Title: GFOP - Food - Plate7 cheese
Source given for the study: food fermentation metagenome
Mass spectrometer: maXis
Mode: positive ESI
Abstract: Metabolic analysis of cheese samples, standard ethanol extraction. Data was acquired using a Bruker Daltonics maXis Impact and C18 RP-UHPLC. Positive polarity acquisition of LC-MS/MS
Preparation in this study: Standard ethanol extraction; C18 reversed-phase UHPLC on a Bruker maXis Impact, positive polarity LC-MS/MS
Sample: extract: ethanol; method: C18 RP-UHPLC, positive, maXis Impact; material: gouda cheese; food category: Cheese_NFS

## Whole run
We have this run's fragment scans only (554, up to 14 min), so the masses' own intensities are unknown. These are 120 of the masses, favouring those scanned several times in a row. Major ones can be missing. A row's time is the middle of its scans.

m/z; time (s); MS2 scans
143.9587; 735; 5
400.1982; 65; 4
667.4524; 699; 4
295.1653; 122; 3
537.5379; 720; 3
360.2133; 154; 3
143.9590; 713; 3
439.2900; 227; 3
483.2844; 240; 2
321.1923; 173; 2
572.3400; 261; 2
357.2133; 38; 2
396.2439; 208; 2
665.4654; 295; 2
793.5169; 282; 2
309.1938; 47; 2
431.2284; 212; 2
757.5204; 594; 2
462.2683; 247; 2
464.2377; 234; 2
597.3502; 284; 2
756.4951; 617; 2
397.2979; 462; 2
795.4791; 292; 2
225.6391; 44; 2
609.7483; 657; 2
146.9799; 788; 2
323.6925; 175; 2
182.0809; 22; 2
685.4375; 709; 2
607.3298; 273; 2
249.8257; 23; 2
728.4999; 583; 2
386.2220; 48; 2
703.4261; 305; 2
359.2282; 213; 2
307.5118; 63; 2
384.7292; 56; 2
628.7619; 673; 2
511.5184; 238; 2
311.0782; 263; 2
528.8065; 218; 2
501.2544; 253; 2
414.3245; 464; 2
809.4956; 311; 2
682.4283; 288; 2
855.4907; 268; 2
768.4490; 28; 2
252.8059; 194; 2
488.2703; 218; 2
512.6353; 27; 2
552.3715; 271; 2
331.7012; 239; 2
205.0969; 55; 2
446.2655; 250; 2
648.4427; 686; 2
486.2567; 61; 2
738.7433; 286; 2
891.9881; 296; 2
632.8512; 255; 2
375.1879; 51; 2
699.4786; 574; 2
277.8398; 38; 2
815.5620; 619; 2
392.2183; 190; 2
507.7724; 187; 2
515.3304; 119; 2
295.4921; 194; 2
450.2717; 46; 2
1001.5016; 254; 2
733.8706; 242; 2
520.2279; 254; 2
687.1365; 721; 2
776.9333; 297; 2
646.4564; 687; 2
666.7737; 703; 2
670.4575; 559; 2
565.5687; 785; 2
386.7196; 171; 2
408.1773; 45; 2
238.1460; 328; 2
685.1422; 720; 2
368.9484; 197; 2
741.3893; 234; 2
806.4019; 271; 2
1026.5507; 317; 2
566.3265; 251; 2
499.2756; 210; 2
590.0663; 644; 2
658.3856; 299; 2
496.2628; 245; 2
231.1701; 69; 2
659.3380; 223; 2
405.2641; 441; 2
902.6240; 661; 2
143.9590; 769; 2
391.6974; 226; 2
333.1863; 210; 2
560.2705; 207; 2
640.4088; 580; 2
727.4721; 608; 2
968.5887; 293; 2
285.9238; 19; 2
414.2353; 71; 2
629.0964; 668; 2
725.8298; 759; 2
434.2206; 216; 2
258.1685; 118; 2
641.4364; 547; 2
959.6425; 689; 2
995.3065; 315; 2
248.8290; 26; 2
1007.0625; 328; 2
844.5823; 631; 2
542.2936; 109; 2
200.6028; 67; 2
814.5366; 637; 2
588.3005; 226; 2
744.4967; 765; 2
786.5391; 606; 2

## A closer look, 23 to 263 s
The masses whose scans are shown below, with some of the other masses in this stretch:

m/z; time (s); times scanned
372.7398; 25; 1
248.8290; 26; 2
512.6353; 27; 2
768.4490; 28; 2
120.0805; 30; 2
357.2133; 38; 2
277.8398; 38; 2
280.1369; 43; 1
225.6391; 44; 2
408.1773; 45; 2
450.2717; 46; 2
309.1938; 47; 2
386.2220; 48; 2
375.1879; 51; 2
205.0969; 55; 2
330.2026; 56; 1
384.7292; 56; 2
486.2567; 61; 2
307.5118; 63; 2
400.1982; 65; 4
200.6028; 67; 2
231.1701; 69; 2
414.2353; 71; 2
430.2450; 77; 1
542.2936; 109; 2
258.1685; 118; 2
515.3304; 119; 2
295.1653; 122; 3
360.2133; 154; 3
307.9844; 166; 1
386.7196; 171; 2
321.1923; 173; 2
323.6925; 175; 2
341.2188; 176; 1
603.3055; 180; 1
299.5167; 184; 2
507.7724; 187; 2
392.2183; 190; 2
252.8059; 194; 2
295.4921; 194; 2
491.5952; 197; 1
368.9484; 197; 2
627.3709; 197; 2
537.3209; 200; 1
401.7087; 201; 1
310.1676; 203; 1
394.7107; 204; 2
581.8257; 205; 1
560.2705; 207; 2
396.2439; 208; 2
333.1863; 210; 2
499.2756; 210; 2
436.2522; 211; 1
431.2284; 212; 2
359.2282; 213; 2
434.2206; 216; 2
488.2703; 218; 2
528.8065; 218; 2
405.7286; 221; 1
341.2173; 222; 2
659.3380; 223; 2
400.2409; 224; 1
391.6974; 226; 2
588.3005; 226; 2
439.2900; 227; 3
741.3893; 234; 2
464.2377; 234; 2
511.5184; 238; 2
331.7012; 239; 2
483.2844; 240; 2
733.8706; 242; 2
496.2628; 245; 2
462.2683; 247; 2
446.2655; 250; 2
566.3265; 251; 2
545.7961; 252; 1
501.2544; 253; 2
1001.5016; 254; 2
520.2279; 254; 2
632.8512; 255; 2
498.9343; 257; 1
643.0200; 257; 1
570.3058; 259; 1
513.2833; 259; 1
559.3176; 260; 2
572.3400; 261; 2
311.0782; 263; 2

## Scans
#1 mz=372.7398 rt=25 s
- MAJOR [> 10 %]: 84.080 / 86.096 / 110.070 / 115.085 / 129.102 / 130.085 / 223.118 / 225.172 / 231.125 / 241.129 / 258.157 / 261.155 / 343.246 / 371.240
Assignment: Small ions: 129.102 C6H13N2O+, 110.070 C5H8N3+, 86.096 C5H12N+, 84.080 C5H10N+. Commonly read as 110.070 (histidine immonium), 86.096 (leucine or isoleucine immonium), 84.080 (lysine or pipecolate immonium), though other structures fit.

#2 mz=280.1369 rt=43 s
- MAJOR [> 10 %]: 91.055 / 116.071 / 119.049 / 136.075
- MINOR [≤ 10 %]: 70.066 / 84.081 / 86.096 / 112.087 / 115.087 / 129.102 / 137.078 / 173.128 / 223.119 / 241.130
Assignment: [M+H]+ of C14H18N2O4; probably tyrosyl-proline, NC(Cc1ccc(O)cc1)C(=O)N1CCCC1C(=O)O or a near isomer. (p = 0.84) Class: Carboxylic acids and derivatives. The selected precursor is its M+1 isotope peak.

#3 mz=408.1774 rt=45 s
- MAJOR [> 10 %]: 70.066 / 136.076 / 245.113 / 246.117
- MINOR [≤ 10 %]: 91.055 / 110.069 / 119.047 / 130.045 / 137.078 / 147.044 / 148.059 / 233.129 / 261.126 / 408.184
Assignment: [M+H]+ of C19H25N3O7; probably Tyr-Pro-Glu, NC(Cc1ccc(O)cc1)C(=O)N1CCCC1C(=O)NC(CCC(=O)O)C(=O)O or a near isomer. (p = 0.76). Class: Polypeptides.
Peak formulas, by exact mass:
  245.113 = C10H17N2O5+
  233.129 = C13H17N2O2+
  147.044 = C9H7O2+
  136.076 = C8H10NO+
  70.066 = C4H8N+

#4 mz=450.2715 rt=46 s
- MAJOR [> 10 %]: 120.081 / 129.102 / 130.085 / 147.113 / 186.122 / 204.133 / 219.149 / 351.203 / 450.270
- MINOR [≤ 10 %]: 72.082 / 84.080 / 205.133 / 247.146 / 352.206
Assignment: Ion C22H36N5O5+, likely [M+H]+ of C22H35N5O5; structure open. (p = 1.00). Class: Polypeptides.
Peak formulas, by exact mass:
  450.270 = C22H36N5O5+ (precursor)
  351.203 = C17H27N4O4+ (loss of C5H9NO)
  247.146 = C19H19+
  219.149 = C13H19N2O+
  186.122 = C8H16N3O2+
  147.113 = C6H15N2O2+
  129.102 = C6H13N2O+
  120.081 = C8H10N+
  84.080 = C5H10N+
  72.082 = C4H10N+
Possible structures for C22H35N5O5 [M+H]+ (probability):
  CC(C)C(N)C(=O)NC(Cc1ccccc1)C(=O)NCC(=O)NC(CCCCN)C(=O)O (in silico) (22%)
  none of these (78%)

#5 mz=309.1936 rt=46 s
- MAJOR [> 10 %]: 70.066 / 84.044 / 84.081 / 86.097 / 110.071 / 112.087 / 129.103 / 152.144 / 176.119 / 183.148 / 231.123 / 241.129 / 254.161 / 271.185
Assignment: Small ions: 152.144 C10H18N+, 129.103 C6H13N2O+, 110.071 C5H8N3+, 86.097 C5H12N+, 84.081 C5H10N+, 84.044 C4H6NO+, 70.066 C4H8N+. Commonly read as 110.071 (histidine immonium), 86.097 (leucine or isoleucine immonium), 84.081 (lysine or pipecolate immonium), though other structures fit.

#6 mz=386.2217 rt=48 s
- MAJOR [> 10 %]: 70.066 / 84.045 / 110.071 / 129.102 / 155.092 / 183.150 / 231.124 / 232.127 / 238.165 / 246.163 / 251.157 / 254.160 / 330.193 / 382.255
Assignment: Small ions: 155.092 C6H11N4O+, 129.102 C6H13N2O+, 84.045 C4H6NO+, 70.066 C4H8N+. Commonly read as 84.045 (glutamate or glutamine fragment), 70.066 (proline immonium), though other structures fit.

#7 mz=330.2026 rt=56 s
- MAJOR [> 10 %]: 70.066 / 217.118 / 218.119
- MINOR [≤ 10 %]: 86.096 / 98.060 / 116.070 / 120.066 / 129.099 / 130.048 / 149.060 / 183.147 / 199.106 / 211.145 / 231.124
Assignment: Ion C15H28N3O5+, likely [M+H]+ of C15H27N3O5; structure open. (p = 0.99). Class: Carboxylic acids and derivatives.
Peak formulas, by exact mass:
  217.118 = C9H17N2O4+
  149.060 = C9H9O2+
  86.096 = C5H12N+
Possible structures for C15H27N3O5 [M+H]+ (probability):
  Ile-Pro-Thr, CCC(C)C(N)C(=O)N1CCCC1C(=O)NC(C(=O)O)C(C)O (23%)
  none of these (77%)

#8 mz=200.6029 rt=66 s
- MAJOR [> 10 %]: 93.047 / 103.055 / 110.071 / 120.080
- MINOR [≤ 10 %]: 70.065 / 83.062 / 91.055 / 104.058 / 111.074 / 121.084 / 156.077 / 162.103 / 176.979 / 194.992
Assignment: Not annotated.

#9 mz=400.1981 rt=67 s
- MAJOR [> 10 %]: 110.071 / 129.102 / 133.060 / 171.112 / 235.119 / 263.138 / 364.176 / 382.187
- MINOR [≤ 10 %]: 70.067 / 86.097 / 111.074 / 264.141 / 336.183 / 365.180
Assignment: [M+H]+ of C20H25N5O4; a weak lead is NC(Cc1cnc[nH]1)C(=O)N1CCCC1C(=O)NC(Cc1ccccc1)C(=O)O or something close to it. (p = 0.58). Class: Polypeptides.
Peak formulas, by exact mass:
  382.187 = C20H24N5O3+ (loss of H2O)
  364.176 = C20H22N5O2+ (loss of 2 H2O)
  336.183 = C19H22N5O+ (loss of CH2O2 + H2O)
  263.138 = C14H19N2O3+
  235.119 = C11H15N4O2+
  171.112 = C8H15N2O2+
  133.060 = C4H9N2O3+
  129.102 = C6H13N2O+
  110.071 = C5H8N3+

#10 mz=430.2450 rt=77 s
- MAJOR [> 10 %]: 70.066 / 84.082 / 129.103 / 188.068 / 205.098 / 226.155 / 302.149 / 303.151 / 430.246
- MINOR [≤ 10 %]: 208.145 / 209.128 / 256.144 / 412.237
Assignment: [M+H]+ of C22H31N5O4; probably NCCCCC(N)C(=O)N1CCCC1C(=O)NC(Cc1c[nH]c2ccccc12)C(=O)O or a near isomer. (p = 0.74). Class: Carboxylic acids and derivatives.
Peak formulas, by exact mass:
  430.246 = C22H32N5O4+ (precursor)
  302.149 = C16H20N3O3+
  256.144 = C15H18N3O+
  226.155 = C11H20N3O2+
  209.128 = C11H17N2O2+
  205.098 = C11H13N2O2+
  84.082 = C5H10N+
  70.066 = C4H8N+

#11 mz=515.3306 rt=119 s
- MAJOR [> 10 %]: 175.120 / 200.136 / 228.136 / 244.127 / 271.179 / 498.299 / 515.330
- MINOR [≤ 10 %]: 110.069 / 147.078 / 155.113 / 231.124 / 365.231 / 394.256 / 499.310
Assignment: Ion C22H43N8O6+, likely [M+H]+ of C22H42N8O6; structure open. (p = 0.74). Class: Polypeptides.
Peak formulas, by exact mass:
  515.330 = C22H43N8O6+ (precursor)
  499.310 = C22H41N7O6+•
  394.256 = C18H32N7O3+
  244.127 = C8H16N6O3+•
  231.124 = C12H15N4O+

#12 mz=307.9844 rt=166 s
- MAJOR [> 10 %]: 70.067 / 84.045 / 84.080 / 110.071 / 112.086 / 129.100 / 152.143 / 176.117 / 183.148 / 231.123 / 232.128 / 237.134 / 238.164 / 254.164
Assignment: Small ions: 84.080 C5H10N+, 84.045 C4H6NO+. Commonly read as 84.080 (lysine or pipecolate immonium), 84.045 (glutamate or glutamine fragment), though other structures fit.

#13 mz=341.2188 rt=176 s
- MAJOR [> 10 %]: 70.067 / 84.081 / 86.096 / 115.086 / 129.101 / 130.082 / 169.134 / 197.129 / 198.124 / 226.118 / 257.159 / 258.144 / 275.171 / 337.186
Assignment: Ion C16H29N4O4+, likely [M+H]+ of C16H28N4O4; structure open. (p = 0.82).
Peak formulas, by exact mass:
  275.171 = C11H23N4O4+ (loss of C5H6)
  258.144 = C11H20N3O4+ (loss of C5H9N)
  226.118 = C10H16N3O3+
  169.134 = C9H17N2O+
  129.101 = C6H13N2O+
  115.086 = C5H11N2O+
  86.096 = C5H12N+
  84.081 = C5H10N+

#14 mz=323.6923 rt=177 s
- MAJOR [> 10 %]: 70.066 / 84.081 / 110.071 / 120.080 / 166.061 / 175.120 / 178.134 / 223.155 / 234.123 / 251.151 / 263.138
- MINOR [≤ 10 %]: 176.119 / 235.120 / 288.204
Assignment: Small ions: 120.080 C8H10N+, 110.071 C5H8N3+, 84.081 C5H10N+. Commonly read as 120.080 (phenylalanine immonium), 110.071 (histidine immonium), 84.081 (lysine or pipecolate immonium), though other structures fit.

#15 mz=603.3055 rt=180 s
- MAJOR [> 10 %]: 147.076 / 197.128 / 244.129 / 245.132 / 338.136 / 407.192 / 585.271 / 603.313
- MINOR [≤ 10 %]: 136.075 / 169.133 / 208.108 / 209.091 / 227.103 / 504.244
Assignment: Small ions: 169.133 C9H17N2O+, 147.076 C5H11N2O3+.

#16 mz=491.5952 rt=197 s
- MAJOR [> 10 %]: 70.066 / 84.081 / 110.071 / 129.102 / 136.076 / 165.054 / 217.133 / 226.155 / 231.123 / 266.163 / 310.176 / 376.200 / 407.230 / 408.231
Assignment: Small ions: 136.076 C8H10NO+, 110.071 C5H8N3+, 84.081 C5H10N+, 70.066 C4H8N+. Commonly read as 136.076 (tyrosine immonium), 110.071 (histidine immonium), 84.081 (lysine or pipecolate immonium), though other structures fit.

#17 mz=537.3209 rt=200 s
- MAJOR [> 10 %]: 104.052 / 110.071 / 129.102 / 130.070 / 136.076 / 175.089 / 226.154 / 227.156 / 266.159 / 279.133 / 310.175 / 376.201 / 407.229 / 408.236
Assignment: Small ions: 136.076 C8H10NO+, 110.071 C5H8N3+. Commonly read as 136.076 (tyrosine immonium), 110.071 (histidine immonium), though other structures fit.

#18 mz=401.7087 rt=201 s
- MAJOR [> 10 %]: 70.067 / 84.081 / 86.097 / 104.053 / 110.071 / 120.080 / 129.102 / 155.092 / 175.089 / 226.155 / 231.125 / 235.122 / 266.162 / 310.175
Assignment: Small ions: 155.092 C6H11N4O+, 120.080 C8H10N+, 86.097 C5H12N+, 84.081 C5H10N+. Commonly read as 120.080 (phenylalanine immonium), 84.081 (lysine or pipecolate immonium), though other structures fit.

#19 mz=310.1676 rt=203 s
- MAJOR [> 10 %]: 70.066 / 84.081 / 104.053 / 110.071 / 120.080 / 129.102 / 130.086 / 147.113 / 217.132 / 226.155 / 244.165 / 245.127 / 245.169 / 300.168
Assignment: Small ions: 120.080 C8H10N+, 84.081 C5H10N+, 70.066 C4H8N+. Commonly read as 120.080 (phenylalanine immonium), 84.081 (lysine or pipecolate immonium), 70.066 (proline immonium), though other structures fit.

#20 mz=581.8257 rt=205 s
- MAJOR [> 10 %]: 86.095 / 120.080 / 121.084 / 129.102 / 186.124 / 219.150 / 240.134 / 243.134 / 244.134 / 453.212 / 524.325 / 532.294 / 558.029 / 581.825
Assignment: Small ions: 129.102 C6H13N2O+, 120.080 C8H10N+. Commonly read as 120.080 (phenylalanine immonium), though other structures fit.

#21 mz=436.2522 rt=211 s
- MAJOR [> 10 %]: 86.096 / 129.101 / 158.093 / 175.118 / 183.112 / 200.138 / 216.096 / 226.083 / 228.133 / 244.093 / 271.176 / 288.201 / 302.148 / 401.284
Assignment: Small ions: 86.096 C5H12N+. Commonly read as 86.096 (leucine or isoleucine immonium), though other structures fit.

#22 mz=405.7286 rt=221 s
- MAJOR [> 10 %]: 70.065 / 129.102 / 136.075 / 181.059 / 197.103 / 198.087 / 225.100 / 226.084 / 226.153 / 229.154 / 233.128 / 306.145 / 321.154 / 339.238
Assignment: Small ions: 70.065 C4H8N+. Commonly read as 70.065 (proline immonium), though other structures fit.

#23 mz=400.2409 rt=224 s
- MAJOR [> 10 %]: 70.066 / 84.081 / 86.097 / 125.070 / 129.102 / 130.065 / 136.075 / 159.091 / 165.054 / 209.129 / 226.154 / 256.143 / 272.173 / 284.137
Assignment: Small ions: 159.091 C10H11N2+, 130.065 C9H8N+, 86.097 C5H12N+, 84.081 C5H10N+, 70.066 C4H8N+. Commonly read as 159.091 (tryptophan immonium), 130.065 (indole methylene), 86.097 (leucine or isoleucine immonium), though other structures fit.

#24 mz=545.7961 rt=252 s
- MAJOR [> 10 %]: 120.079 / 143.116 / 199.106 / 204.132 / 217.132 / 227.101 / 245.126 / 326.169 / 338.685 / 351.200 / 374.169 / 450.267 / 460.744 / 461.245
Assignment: Unknown.

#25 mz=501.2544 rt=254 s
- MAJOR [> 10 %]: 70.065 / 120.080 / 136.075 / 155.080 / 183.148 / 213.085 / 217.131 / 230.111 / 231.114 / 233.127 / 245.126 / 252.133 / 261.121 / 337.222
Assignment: Small ions: 120.080 C8H10N+, 70.065 C4H8N+. Commonly read as 70.065 (proline immonium), though other structures fit.

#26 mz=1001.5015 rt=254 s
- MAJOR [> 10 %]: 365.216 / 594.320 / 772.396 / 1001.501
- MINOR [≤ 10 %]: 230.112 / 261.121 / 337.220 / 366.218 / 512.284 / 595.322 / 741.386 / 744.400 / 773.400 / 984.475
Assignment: [M+H]+ of C50H68N10O12; a weak lead is CCC(C)C(NC(=O)C1CCCN1C(=O)CNC(=O)C1CCCN1C(=O)C(Cc1ccccc1)NC(=O)C1CCCN1C(=O)C(N)Cc1ccc(O)cc1)C(=O)N1CCCC1C(=O)NC(CC(N)=O)C(=O)O or something close to it. (p = 0.51). Class: Carboxylic acids and derivatives.
Peak formulas, by exact mass:
  1001.501 = C50H69N10O12+ (precursor)
  984.475 = C50H66N9O12+ (loss of NH3)
  261.121 = C10H13N8O+
Possible structures for C50H68N10O12 [M+H]+ (probability):
  CCC(C)C(NC(=O)C1CCCN1C(=O)CNC(=O)C1CCCN1C(=O)C(Cc1ccccc1)NC(=O)C1CCCN1C(=O)C(N)Cc1ccc(O)cc1)C(=O)N1CCCC1C(=O)NC(CC(N)=O)C(=O)O (38%)
  none of these (62%)

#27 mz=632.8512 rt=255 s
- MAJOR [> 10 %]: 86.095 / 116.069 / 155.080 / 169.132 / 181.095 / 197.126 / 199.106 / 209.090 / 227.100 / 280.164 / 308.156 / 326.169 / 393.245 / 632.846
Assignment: Small ions: 86.095 C5H12N+. Commonly read as 86.095 (leucine or isoleucine immonium), though other structures fit.

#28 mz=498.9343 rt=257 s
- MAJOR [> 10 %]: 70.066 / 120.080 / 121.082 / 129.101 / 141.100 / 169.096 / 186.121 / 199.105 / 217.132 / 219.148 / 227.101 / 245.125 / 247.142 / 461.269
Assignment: Small ions: 120.080 C8H10N+, 70.066 C4H8N+. Commonly read as 120.080 (phenylalanine immonium), though other structures fit.

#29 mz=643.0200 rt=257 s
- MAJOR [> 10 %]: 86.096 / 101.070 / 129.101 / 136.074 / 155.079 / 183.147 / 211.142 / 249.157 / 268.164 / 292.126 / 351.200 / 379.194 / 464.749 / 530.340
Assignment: Small ions: 101.070 C4H9N2O+, 86.096 C5H12N+. Commonly read as 86.096 (leucine or isoleucine immonium), though other structures fit.

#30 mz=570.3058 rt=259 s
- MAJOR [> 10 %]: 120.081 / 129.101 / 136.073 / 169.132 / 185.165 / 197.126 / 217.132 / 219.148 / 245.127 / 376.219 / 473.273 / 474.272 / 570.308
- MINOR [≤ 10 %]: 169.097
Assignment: Small ions: 120.081 C8H10N+. Commonly read as 120.081 (phenylalanine immonium), though other structures fit.

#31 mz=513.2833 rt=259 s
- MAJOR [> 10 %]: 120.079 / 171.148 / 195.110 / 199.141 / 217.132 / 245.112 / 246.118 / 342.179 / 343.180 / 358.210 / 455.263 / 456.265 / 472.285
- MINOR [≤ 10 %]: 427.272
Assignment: No annotation.

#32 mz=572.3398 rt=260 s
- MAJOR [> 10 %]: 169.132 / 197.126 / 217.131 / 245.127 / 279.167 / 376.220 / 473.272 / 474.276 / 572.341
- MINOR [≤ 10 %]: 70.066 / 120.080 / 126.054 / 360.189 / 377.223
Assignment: [M+H]+ of C30H45N5O6; a weak lead is CC(C)CC(NC(=O)C(Cc1ccccc1)NC(=O)C1CCCN1C(=O)C1CCCN1C(=O)C(N)C(C)C)C(=O)O or something close to it. (p = 0.55). Class: Polypeptides.
Peak formulas, by exact mass:
  572.341 = C30H46N5O6+ (precursor)
  473.272 = C25H37N4O5+ (loss of C5H9NO)
  360.189 = C14H26N5O6+
  245.127 = C14H17N2O2+
  197.126 = C8H15N5O+•
  126.054 = C6H8NO2+
  120.080 = C8H10N+
  70.066 = C4H8N+

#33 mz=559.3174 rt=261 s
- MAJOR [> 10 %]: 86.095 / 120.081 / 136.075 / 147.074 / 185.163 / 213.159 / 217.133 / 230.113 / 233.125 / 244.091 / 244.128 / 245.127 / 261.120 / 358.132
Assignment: Small ions: 120.081 C8H10N+. Commonly read as 120.081 (phenylalanine immonium), though other structures fit.

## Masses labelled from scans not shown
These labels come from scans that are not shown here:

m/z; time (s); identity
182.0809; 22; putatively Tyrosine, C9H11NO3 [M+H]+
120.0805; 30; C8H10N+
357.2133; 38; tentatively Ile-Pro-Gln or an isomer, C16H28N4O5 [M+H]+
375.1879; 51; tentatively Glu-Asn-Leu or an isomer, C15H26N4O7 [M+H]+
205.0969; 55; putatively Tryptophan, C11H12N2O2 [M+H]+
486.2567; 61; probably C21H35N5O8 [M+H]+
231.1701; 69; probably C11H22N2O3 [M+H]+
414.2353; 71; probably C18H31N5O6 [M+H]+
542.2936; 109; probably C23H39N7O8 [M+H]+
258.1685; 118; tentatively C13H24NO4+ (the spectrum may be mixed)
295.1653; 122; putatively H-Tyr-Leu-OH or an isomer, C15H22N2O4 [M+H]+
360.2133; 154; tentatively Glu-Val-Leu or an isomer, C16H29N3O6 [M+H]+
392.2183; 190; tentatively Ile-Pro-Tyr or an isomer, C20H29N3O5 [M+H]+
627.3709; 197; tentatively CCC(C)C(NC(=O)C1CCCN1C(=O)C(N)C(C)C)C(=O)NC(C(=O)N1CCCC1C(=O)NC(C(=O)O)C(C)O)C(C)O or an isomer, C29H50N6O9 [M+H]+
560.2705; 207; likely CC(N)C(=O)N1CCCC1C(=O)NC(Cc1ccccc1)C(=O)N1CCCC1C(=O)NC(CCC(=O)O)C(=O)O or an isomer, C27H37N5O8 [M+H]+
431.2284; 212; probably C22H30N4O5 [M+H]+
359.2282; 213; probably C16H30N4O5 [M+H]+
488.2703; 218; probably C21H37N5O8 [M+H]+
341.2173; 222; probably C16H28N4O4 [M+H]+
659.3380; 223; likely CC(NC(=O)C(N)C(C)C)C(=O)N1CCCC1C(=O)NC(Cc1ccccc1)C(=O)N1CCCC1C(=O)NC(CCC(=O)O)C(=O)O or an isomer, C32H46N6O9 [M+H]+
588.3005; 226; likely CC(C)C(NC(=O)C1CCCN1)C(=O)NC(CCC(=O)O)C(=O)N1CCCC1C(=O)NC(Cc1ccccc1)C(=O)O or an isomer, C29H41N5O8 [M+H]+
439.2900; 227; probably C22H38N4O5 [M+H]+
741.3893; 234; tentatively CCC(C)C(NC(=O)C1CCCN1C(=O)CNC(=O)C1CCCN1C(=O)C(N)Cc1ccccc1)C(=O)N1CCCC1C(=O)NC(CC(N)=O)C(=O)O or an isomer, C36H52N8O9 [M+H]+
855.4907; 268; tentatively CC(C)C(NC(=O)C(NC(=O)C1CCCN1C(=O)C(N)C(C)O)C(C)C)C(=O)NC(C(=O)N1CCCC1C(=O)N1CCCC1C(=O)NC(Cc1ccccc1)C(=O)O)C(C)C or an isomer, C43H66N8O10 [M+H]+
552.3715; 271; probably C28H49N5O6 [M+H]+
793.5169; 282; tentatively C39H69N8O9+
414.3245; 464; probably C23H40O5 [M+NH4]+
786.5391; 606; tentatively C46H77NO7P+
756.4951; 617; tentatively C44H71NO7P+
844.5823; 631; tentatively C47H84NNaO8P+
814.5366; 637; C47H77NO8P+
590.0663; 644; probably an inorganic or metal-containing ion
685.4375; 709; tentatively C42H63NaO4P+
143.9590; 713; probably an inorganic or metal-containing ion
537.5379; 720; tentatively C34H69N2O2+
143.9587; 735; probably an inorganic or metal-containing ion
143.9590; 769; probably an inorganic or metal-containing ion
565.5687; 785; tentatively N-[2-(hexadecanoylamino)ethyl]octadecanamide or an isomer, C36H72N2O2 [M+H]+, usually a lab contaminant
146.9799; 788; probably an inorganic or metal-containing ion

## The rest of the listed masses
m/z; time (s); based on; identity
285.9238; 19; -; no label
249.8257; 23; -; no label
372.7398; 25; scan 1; no label
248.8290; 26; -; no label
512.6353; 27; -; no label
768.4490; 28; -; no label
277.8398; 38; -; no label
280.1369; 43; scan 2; perhaps an isotope peak of C14H19N2O4+
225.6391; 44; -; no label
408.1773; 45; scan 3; likely Tyr-Pro-Glu or an isomer, C19H25N3O7 [M+H]+
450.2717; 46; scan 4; probably C22H35N5O5 [M+H]+
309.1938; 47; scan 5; no label
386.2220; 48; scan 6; no label
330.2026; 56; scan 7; probably C15H27N3O5 [M+H]+
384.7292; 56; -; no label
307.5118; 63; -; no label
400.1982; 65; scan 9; tentatively NC(Cc1cnc[nH]1)C(=O)N1CCCC1C(=O)NC(Cc1ccccc1)C(=O)O or an isomer, C20H25N5O4 [M+H]+
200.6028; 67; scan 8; no label
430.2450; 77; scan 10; likely NCCCCC(N)C(=O)N1CCCC1C(=O)NC(Cc1c[nH]c2ccccc12)C(=O)O or an isomer, C22H31N5O4 [M+H]+
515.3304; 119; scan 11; probably C22H42N8O6 [M+H]+
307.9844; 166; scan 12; no label
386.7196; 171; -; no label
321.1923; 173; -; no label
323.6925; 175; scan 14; no label
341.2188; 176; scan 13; probably C16H28N4O4 [M+H]+
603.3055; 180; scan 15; no label
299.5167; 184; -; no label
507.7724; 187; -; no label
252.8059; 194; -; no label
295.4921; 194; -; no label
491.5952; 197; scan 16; no label
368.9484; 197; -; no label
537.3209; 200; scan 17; no label
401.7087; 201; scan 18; no label
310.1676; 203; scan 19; no label
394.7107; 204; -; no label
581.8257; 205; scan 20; no label
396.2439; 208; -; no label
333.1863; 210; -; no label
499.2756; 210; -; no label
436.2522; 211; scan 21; no label
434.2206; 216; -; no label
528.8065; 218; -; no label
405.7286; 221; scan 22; no label
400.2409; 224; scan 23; no label
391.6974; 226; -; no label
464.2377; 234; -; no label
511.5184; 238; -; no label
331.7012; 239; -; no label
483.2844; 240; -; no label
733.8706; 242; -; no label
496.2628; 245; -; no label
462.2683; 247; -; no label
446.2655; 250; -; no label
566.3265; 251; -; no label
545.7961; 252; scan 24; no label
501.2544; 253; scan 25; no label
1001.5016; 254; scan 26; tentatively CCC(C)C(NC(=O)C1CCCN1C(=O)CNC(=O)C1CCCN1C(=O)C(Cc1ccccc1)NC(=O)C1CCCN1C(=O)C(N)Cc1ccc(O)cc1)C(=O)N1CCCC1C(=O)NC(CC(N)=O)C(=O)O or an isomer, C50H68N10O12 [M+H]+
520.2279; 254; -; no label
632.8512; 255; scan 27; no label
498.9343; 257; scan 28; no label
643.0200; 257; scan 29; no label
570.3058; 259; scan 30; no label
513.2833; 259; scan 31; no label
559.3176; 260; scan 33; no label
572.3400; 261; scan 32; tentatively CC(C)CC(NC(=O)C(Cc1ccccc1)NC(=O)C1CCCN1C(=O)C1CCCN1C(=O)C(N)C(C)C)C(=O)O or an isomer, C30H45N5O6 [M+H]+
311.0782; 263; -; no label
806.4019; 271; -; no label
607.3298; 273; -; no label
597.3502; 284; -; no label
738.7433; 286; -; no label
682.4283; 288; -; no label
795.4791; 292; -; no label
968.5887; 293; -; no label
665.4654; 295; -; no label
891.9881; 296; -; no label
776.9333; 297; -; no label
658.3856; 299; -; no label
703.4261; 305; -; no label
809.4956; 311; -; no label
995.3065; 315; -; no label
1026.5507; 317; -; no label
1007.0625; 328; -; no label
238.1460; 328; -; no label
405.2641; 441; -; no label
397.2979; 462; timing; probably [M+H]+ of the molecule that gives 414.3245 (C23H40O5)
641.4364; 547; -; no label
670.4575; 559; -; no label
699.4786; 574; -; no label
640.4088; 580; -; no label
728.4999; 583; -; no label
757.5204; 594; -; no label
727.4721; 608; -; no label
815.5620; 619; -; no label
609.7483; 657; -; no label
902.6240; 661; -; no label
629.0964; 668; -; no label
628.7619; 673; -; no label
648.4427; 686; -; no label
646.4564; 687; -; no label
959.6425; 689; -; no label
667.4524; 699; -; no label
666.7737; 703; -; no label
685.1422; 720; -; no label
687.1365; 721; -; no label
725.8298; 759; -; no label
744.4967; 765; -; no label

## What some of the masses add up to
- At 464 s, 2 masses probably come from one molecule, C23H40O5: 414.3245 [M+NH4]+ and 397.2979 [M+H]+.